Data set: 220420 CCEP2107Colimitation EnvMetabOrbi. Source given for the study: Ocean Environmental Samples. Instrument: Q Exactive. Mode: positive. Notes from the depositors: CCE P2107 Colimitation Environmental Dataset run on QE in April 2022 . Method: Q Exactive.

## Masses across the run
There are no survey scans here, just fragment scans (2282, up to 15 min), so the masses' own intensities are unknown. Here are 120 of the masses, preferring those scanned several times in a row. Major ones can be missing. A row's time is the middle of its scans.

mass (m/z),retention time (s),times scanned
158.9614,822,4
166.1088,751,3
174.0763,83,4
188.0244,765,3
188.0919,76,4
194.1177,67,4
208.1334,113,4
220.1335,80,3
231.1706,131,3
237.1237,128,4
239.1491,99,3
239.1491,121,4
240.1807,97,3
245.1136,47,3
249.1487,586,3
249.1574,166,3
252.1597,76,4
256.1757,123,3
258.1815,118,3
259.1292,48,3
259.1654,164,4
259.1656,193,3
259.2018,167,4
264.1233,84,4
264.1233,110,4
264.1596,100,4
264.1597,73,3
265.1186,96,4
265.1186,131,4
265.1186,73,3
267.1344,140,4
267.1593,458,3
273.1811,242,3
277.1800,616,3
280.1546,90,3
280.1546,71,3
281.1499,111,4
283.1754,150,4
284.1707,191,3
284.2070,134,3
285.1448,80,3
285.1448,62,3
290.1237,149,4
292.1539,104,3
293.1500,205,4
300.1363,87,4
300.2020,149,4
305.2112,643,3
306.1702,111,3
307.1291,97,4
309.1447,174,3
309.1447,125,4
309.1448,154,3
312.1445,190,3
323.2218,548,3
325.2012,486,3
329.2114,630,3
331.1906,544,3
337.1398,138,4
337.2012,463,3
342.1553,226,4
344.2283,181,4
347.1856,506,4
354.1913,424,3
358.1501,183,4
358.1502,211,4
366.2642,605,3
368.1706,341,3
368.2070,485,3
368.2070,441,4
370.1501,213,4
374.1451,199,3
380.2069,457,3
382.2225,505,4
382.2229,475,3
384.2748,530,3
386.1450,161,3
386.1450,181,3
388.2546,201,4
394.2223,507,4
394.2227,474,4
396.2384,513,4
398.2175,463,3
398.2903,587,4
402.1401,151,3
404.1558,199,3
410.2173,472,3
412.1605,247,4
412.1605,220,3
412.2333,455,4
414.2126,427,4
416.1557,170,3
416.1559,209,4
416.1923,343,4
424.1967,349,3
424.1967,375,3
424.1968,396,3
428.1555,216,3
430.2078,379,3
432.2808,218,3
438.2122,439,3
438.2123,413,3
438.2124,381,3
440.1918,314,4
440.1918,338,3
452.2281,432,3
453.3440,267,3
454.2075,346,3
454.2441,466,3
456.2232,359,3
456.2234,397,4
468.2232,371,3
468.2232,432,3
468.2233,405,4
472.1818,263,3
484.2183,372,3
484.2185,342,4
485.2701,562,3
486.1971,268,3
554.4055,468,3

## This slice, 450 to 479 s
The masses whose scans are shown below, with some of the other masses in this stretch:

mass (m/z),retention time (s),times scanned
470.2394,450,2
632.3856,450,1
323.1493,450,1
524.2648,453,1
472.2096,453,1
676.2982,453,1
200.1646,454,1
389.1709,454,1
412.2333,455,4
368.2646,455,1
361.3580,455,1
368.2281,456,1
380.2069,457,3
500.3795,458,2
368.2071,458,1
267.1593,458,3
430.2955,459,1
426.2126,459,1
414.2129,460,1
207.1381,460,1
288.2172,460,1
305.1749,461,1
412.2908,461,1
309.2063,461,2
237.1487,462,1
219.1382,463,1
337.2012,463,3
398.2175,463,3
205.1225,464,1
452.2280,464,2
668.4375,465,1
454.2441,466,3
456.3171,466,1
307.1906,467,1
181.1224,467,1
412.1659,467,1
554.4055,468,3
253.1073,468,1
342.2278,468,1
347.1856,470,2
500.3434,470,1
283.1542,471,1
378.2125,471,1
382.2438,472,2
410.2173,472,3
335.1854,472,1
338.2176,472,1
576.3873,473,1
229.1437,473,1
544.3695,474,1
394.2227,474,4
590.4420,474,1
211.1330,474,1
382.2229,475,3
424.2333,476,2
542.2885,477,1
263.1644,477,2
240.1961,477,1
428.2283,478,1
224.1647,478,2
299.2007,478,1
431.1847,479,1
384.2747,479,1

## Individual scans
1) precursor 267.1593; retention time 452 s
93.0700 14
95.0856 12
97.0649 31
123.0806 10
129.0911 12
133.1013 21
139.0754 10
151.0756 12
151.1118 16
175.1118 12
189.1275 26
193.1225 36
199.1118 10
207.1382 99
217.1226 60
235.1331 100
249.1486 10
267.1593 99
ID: Ion formula C15H23O4+; adduct and structure open.

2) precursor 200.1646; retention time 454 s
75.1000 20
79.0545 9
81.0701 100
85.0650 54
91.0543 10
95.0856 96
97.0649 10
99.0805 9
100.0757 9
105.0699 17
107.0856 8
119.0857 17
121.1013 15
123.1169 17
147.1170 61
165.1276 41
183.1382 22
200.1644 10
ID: Peaks explained: 95.0856 C7H11+, 81.0701 C6H9+. Ion formula C11H22NO2+; adduct and structure open.

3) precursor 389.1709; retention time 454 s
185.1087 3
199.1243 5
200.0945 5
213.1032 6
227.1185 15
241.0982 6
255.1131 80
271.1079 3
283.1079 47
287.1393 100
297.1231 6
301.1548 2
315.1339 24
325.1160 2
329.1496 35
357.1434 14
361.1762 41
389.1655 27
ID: Assigned product ions: 361.1762 C19H25N2O5+, 329.1496 C18H21N2O4+, 315.1339 C17H19N2O4+, 287.1393 C16H19N2O3+, 283.1079 C16H15N2O3+, 255.1131 C15H15N2O2+. C20H25N2O6+; most likely C20H24N2O6 as [M+H]+. No structure assigned.

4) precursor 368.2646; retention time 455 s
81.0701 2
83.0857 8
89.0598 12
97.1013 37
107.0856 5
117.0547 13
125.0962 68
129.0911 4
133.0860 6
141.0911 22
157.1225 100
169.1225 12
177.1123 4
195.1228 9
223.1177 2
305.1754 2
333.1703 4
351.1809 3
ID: Assigned product ions: 169.1225 C10H17O2+, 157.1225 C9H17O2+, 141.0911 C8H13O2+, 125.0962 C8H13O+, 117.0547 C5H9O3+, 97.1013 C7H13+. C17H38NO7+; most likely C17H34O7 as [M+NH4]+. No structure assigned.

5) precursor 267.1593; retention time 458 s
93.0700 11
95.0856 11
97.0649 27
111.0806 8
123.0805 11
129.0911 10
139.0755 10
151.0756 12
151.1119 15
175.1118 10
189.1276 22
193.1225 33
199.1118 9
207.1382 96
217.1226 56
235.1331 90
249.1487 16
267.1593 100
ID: Assigned ions: 235.1331 C14H19O3+, 207.1382 C13H19O2+. Ion formula C15H23O4+; adduct and structure open.

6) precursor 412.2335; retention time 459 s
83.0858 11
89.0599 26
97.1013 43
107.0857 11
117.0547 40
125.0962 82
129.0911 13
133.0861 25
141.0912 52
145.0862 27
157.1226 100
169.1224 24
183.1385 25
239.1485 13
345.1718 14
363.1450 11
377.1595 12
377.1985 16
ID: Fragments: 157.1226 C9H17O2+, 125.0962 C8H13O+. C21H34NO7+; most likely C21H30O7 as [M+NH4]+. No structure assigned.

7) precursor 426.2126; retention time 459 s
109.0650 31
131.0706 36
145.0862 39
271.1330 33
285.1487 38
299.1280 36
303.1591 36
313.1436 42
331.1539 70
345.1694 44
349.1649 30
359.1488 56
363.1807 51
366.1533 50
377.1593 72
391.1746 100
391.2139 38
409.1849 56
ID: C21H32NO8+; most likely C21H28O8 as [M+NH4]+. No structure assigned.

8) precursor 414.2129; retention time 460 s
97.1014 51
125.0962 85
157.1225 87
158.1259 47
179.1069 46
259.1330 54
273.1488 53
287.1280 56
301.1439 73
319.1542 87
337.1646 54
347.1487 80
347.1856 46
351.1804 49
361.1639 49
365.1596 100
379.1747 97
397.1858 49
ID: Assigned ions: 379.1747 C20H27O7+, 365.1596 C19H25O7+, 319.1542 C18H23O5+, 157.1225 C9H17O2+. C20H32NO8+; most likely C20H28O8 as [M+NH4]+. No structure assigned.

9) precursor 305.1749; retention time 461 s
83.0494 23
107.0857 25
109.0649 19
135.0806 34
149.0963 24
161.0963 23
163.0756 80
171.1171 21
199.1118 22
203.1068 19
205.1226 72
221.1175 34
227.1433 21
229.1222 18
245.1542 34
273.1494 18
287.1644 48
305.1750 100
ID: Peaks explained: 205.1226 C13H17O2+, 163.0756 C10H11O2+. Ion formula C18H25O4+; adduct and structure open.

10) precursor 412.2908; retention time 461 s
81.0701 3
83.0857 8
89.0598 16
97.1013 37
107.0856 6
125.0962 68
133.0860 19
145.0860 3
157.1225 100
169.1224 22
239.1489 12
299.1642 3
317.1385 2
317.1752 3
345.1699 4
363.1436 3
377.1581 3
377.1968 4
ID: Fragment formulas: 157.1225 C9H17O2+, 125.0962 C8H13O+, 97.1013 C7H13+. C19H42NO8+; most likely C19H38O8 as [M+NH4]+. No structure assigned. Class: Fatty Acyls.

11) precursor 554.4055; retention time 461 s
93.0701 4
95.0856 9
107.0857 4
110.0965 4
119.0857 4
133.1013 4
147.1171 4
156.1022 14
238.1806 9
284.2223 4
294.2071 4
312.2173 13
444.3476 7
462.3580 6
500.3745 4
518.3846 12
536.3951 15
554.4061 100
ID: Peaks explained: 536.3951 C31H54NO6+, 312.2173 C17H30NO4+, 156.1022 C8H14NO2+. C31H56NO7+; most likely C31H55NO7 as [M+H]+. No structure assigned.

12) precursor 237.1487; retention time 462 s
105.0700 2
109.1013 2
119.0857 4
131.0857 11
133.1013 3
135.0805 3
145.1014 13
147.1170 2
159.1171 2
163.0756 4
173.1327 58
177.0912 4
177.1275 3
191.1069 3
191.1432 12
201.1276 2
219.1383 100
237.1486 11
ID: Peaks explained: 219.1383 C14H19O2+, 173.1327 C13H17+, 145.1014 C11H13+. C14H21O3+; most likely C14H20O3 as [M+H]+. No structure assigned.

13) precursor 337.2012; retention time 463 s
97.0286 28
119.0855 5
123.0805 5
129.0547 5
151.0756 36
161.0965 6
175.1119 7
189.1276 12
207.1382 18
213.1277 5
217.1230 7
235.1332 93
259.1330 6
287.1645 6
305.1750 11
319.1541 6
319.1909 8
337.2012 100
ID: Ion formula C19H29O5+; adduct and structure open.

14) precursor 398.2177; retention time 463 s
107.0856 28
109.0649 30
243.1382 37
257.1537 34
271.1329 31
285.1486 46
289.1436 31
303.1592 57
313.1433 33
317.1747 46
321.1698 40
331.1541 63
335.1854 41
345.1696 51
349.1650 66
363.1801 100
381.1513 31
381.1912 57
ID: Fragments: 363.1801 C20H27O6+, 349.1650 C19H25O6+, 331.1541 C19H23O5+. C20H32NO7+; most likely C20H28O7 as [M+NH4]+. No structure assigned.

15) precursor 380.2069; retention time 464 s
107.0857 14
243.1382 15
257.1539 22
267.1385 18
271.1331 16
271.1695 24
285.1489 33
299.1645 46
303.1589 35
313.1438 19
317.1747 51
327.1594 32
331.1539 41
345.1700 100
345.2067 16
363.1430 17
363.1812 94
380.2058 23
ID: Assigned ions: 363.1812 C20H27O6+, 345.1700 C20H25O5+, 317.1747 C19H25O4+. C20H30NO6+; most likely C20H26O6 as [M+NH4]+. No structure assigned.

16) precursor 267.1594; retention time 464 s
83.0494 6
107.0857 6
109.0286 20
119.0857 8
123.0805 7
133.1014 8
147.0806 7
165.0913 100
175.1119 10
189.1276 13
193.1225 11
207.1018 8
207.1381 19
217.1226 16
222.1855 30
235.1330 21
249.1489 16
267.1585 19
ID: Ion formula C15H23O4+; adduct and structure open.

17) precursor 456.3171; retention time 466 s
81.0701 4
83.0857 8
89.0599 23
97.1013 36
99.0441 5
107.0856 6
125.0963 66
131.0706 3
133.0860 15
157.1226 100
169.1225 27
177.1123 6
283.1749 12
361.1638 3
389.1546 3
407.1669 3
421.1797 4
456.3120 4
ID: Peaks explained: 169.1225 C10H17O2+, 157.1226 C9H17O2+, 125.0963 C8H13O+, 97.1013 C7H13+. C21H46NO9+; most likely C21H42O9 as [M+NH4]+. No structure assigned. Class: Fatty Acyls.

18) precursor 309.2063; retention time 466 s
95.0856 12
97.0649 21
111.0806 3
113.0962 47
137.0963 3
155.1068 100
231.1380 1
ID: Ion formula C18H29O4+; adduct and structure open. Class: Organooxygen compounds.

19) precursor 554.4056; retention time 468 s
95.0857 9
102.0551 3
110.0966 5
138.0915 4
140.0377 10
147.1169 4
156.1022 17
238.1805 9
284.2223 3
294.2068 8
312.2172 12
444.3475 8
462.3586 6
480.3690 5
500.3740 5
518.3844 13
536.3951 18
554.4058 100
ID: Fragment formulas: 536.3951 C31H54NO6+, 518.3844 C31H52NO5+, 312.2172 C17H30NO4+, 238.1805 C14H24NO2+, 156.1022 C8H14NO2+, 95.0857 C7H11+. C31H56NO7+; most likely C31H55NO7 as [M+H]+. No structure assigned.

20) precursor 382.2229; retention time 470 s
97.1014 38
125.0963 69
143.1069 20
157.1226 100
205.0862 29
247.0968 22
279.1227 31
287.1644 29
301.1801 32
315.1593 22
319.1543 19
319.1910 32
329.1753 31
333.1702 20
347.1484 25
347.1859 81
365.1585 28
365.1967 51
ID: C20H32NO6+; most likely C20H28O6 as [M+NH4]+. No structure assigned.

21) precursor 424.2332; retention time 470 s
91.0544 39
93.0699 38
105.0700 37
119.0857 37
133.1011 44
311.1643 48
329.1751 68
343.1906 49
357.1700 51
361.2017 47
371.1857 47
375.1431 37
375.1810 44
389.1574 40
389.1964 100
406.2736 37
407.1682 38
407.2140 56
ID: Neutral losses: H2O + NH3 to 389.1964. Assigned ions: 389.1964 C22H29O6+, 357.1700 C21H25O5+, 343.1906 C21H27O4+, 329.1751 C20H25O4+. C22H34NO7+; most likely C22H30O7 as [M+NH4]+. No structure assigned.

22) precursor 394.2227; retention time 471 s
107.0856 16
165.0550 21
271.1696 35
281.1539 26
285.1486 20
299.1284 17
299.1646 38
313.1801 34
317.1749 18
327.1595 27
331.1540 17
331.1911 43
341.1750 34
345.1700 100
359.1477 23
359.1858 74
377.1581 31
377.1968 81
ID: Peaks explained: 377.1968 C21H29O6+, 345.1700 C20H25O5+. C21H32NO6+; most likely C21H28O6 as [M+NH4]+. No structure assigned.

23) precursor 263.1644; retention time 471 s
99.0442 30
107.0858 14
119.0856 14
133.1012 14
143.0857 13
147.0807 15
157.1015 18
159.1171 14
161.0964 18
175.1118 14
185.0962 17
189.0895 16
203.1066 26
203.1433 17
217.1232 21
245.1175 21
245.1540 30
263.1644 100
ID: Ion formula C16H23O3+; adduct and structure open.

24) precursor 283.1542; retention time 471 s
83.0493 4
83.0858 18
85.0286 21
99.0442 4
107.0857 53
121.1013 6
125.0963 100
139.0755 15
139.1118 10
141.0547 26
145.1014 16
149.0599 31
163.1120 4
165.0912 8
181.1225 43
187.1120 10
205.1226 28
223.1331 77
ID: Assigned product ions: 223.1331 C13H19O3+, 125.0963 C8H13O+. Ion formula C15H23O5+; adduct and structure open.

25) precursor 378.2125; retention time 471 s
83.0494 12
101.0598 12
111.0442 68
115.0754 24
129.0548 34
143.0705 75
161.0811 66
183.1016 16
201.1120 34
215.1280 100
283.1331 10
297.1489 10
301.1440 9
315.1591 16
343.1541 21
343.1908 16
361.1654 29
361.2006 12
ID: Assigned ions: 215.1280 C11H19O4+, 143.0705 C7H11O3+, 111.0442 C6H7O2+. [M+NH4]+ of C17H28O8; a weak lead is 9-[2-(5-carboxypentanoyloxy)ethoxy]-9-oxononanoic acid, O=C(O)CCCCCCCC(=O)OCCOC(=O)CCCCC(=O)O or something close to it.

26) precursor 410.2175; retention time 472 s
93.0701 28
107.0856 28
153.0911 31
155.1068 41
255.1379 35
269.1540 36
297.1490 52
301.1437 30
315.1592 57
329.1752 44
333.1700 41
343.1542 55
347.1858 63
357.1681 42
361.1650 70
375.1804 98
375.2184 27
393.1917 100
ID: Assigned product ions: 393.1917 C21H29O7+, 375.1804 C21H27O6+. C21H32NO7+; most likely C21H28O7 as [M+NH4]+. No structure assigned.

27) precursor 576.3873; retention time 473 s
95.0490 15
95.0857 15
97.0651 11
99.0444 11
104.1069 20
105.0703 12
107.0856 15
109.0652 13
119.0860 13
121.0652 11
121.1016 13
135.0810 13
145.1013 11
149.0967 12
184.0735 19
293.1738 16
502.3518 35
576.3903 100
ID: Small ions: 121.1016 C9H13+, 107.0856 C8H11+, 104.1069 C5H14NO+, 95.0857 C7H11+, 95.0490 C6H7O+. Often a marker: 104.1069 (choline); isomers are possible. Tentative formulas, best first: C31H55NNaO7+ 0.16.

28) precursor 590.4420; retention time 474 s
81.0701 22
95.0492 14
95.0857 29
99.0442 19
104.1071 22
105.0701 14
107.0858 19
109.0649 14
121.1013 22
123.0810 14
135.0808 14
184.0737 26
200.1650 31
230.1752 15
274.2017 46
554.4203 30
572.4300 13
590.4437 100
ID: Neutral losses: 2 H2O to 554.4203. Small ions: 121.1013 C9H13+, 104.1071 C5H14NO+, 99.0442 C5H7O2+, 95.0857 C7H11+, 81.0701 C6H9+. Often a marker: 104.1071 (choline); isomers are possible.

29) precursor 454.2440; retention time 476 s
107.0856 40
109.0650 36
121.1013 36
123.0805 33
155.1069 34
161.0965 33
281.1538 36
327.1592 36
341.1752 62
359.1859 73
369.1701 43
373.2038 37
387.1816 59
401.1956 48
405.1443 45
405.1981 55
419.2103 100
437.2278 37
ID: C23H36NO8+; most likely C23H32O8 as [M+NH4]+. No structure assigned. Class: Prenol lipids.

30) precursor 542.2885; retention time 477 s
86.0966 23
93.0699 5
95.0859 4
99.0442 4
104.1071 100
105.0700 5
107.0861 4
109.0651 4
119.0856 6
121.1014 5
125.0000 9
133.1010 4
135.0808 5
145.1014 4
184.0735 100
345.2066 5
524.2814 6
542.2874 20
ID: Tentative formulas, best first: C27H45NO8P+ 0.76. If C27H45NO8P+: fragment formulas: 184.0735 C5H15NO4P+, 125.0000 C2H6O4P+, 104.1071 C5H14NO+, 86.0966 C5H12N+.

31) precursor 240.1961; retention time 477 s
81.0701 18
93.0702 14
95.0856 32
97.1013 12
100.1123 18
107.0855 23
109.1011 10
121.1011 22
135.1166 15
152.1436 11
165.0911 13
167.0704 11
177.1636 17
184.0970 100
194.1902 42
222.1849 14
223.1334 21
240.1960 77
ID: Neutral losses: H2O to 222.1849, CH2O2 to 194.1902. Peaks explained: 194.1902 C13H24N+, 95.0856 C7H11+. Ion formula C14H26NO2+; adduct and structure open.

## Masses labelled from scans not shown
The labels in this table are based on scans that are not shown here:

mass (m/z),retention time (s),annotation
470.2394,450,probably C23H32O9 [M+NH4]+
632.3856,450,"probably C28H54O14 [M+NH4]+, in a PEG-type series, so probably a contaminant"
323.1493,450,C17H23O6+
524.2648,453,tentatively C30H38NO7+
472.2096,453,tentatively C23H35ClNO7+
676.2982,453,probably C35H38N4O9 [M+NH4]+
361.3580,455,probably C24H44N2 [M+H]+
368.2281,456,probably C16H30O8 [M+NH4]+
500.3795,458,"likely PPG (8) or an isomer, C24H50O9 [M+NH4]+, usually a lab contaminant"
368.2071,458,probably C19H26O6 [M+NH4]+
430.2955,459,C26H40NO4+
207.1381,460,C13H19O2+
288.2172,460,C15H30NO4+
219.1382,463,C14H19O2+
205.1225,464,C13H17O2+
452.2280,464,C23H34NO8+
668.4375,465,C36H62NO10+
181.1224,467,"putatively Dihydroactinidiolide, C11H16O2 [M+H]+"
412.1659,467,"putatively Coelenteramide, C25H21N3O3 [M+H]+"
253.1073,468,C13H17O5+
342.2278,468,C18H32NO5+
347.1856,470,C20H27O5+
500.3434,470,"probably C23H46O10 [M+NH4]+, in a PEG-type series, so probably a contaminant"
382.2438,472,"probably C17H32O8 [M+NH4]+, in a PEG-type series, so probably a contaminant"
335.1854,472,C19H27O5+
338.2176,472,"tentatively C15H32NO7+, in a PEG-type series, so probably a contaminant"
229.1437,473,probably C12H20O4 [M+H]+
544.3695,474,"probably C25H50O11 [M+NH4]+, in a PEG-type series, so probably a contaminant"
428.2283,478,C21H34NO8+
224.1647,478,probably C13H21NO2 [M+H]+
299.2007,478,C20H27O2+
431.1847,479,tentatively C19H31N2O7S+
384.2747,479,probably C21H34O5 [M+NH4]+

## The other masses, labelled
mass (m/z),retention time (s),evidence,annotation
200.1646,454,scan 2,C11H22NO2+
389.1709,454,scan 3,probably C20H24N2O6 [M+H]+
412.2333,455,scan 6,probably C21H30O7 [M+NH4]+
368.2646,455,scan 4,"probably C17H34O7 [M+NH4]+, in a PEG-type series, so probably a contaminant"
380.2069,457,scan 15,probably C20H26O6 [M+NH4]+
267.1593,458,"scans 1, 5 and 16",C15H23O4+
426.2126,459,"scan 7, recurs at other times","probably C21H28O8 [M+NH4]+ (perhaps background, or a peak's tail)"
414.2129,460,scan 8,probably C20H28O8 [M+NH4]+
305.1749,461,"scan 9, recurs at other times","C18H25O4+ (perhaps background, or a peak's tail)"
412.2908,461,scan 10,"probably C19H38O8 [M+NH4]+, in a PEG-type series, so probably a contaminant"
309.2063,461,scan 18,C18H29O4+
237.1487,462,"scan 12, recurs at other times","probably C14H20O3 [M+H]+ (perhaps background, or a peak's tail)"
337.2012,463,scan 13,C19H29O5+
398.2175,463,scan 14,probably C20H28O7 [M+NH4]+
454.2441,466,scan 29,probably C23H32O8 [M+NH4]+
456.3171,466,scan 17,"probably C21H42O9 [M+NH4]+, in a PEG-type series, so probably a contaminant"
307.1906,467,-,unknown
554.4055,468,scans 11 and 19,probably C31H55NO7 [M+H]+
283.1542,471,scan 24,C15H23O5+
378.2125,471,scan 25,"tentatively 9-[2-(5-carboxypentanoyloxy)ethoxy]-9-oxononanoic acid or an isomer, C17H28O8 [M+NH4]+, usually a lab contaminant"
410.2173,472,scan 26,probably C21H28O7 [M+NH4]+
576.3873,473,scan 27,unknown
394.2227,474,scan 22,probably C21H28O6 [M+NH4]+
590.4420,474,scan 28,unknown
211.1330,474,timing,probably [M+H-H2O]+ of the molecule that gives 229.1437 (C12H20O4)
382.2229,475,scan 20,probably C20H28O6 [M+NH4]+
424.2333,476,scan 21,probably C22H30O7 [M+NH4]+
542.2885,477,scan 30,unknown
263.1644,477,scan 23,C16H23O3+
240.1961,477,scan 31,C14H26NO2+

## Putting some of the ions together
- At 473 s, 2 masses probably come from one molecule, C12H20O4: 229.1437 [M+H]+ and 211.1330 [M+H-H2O]+.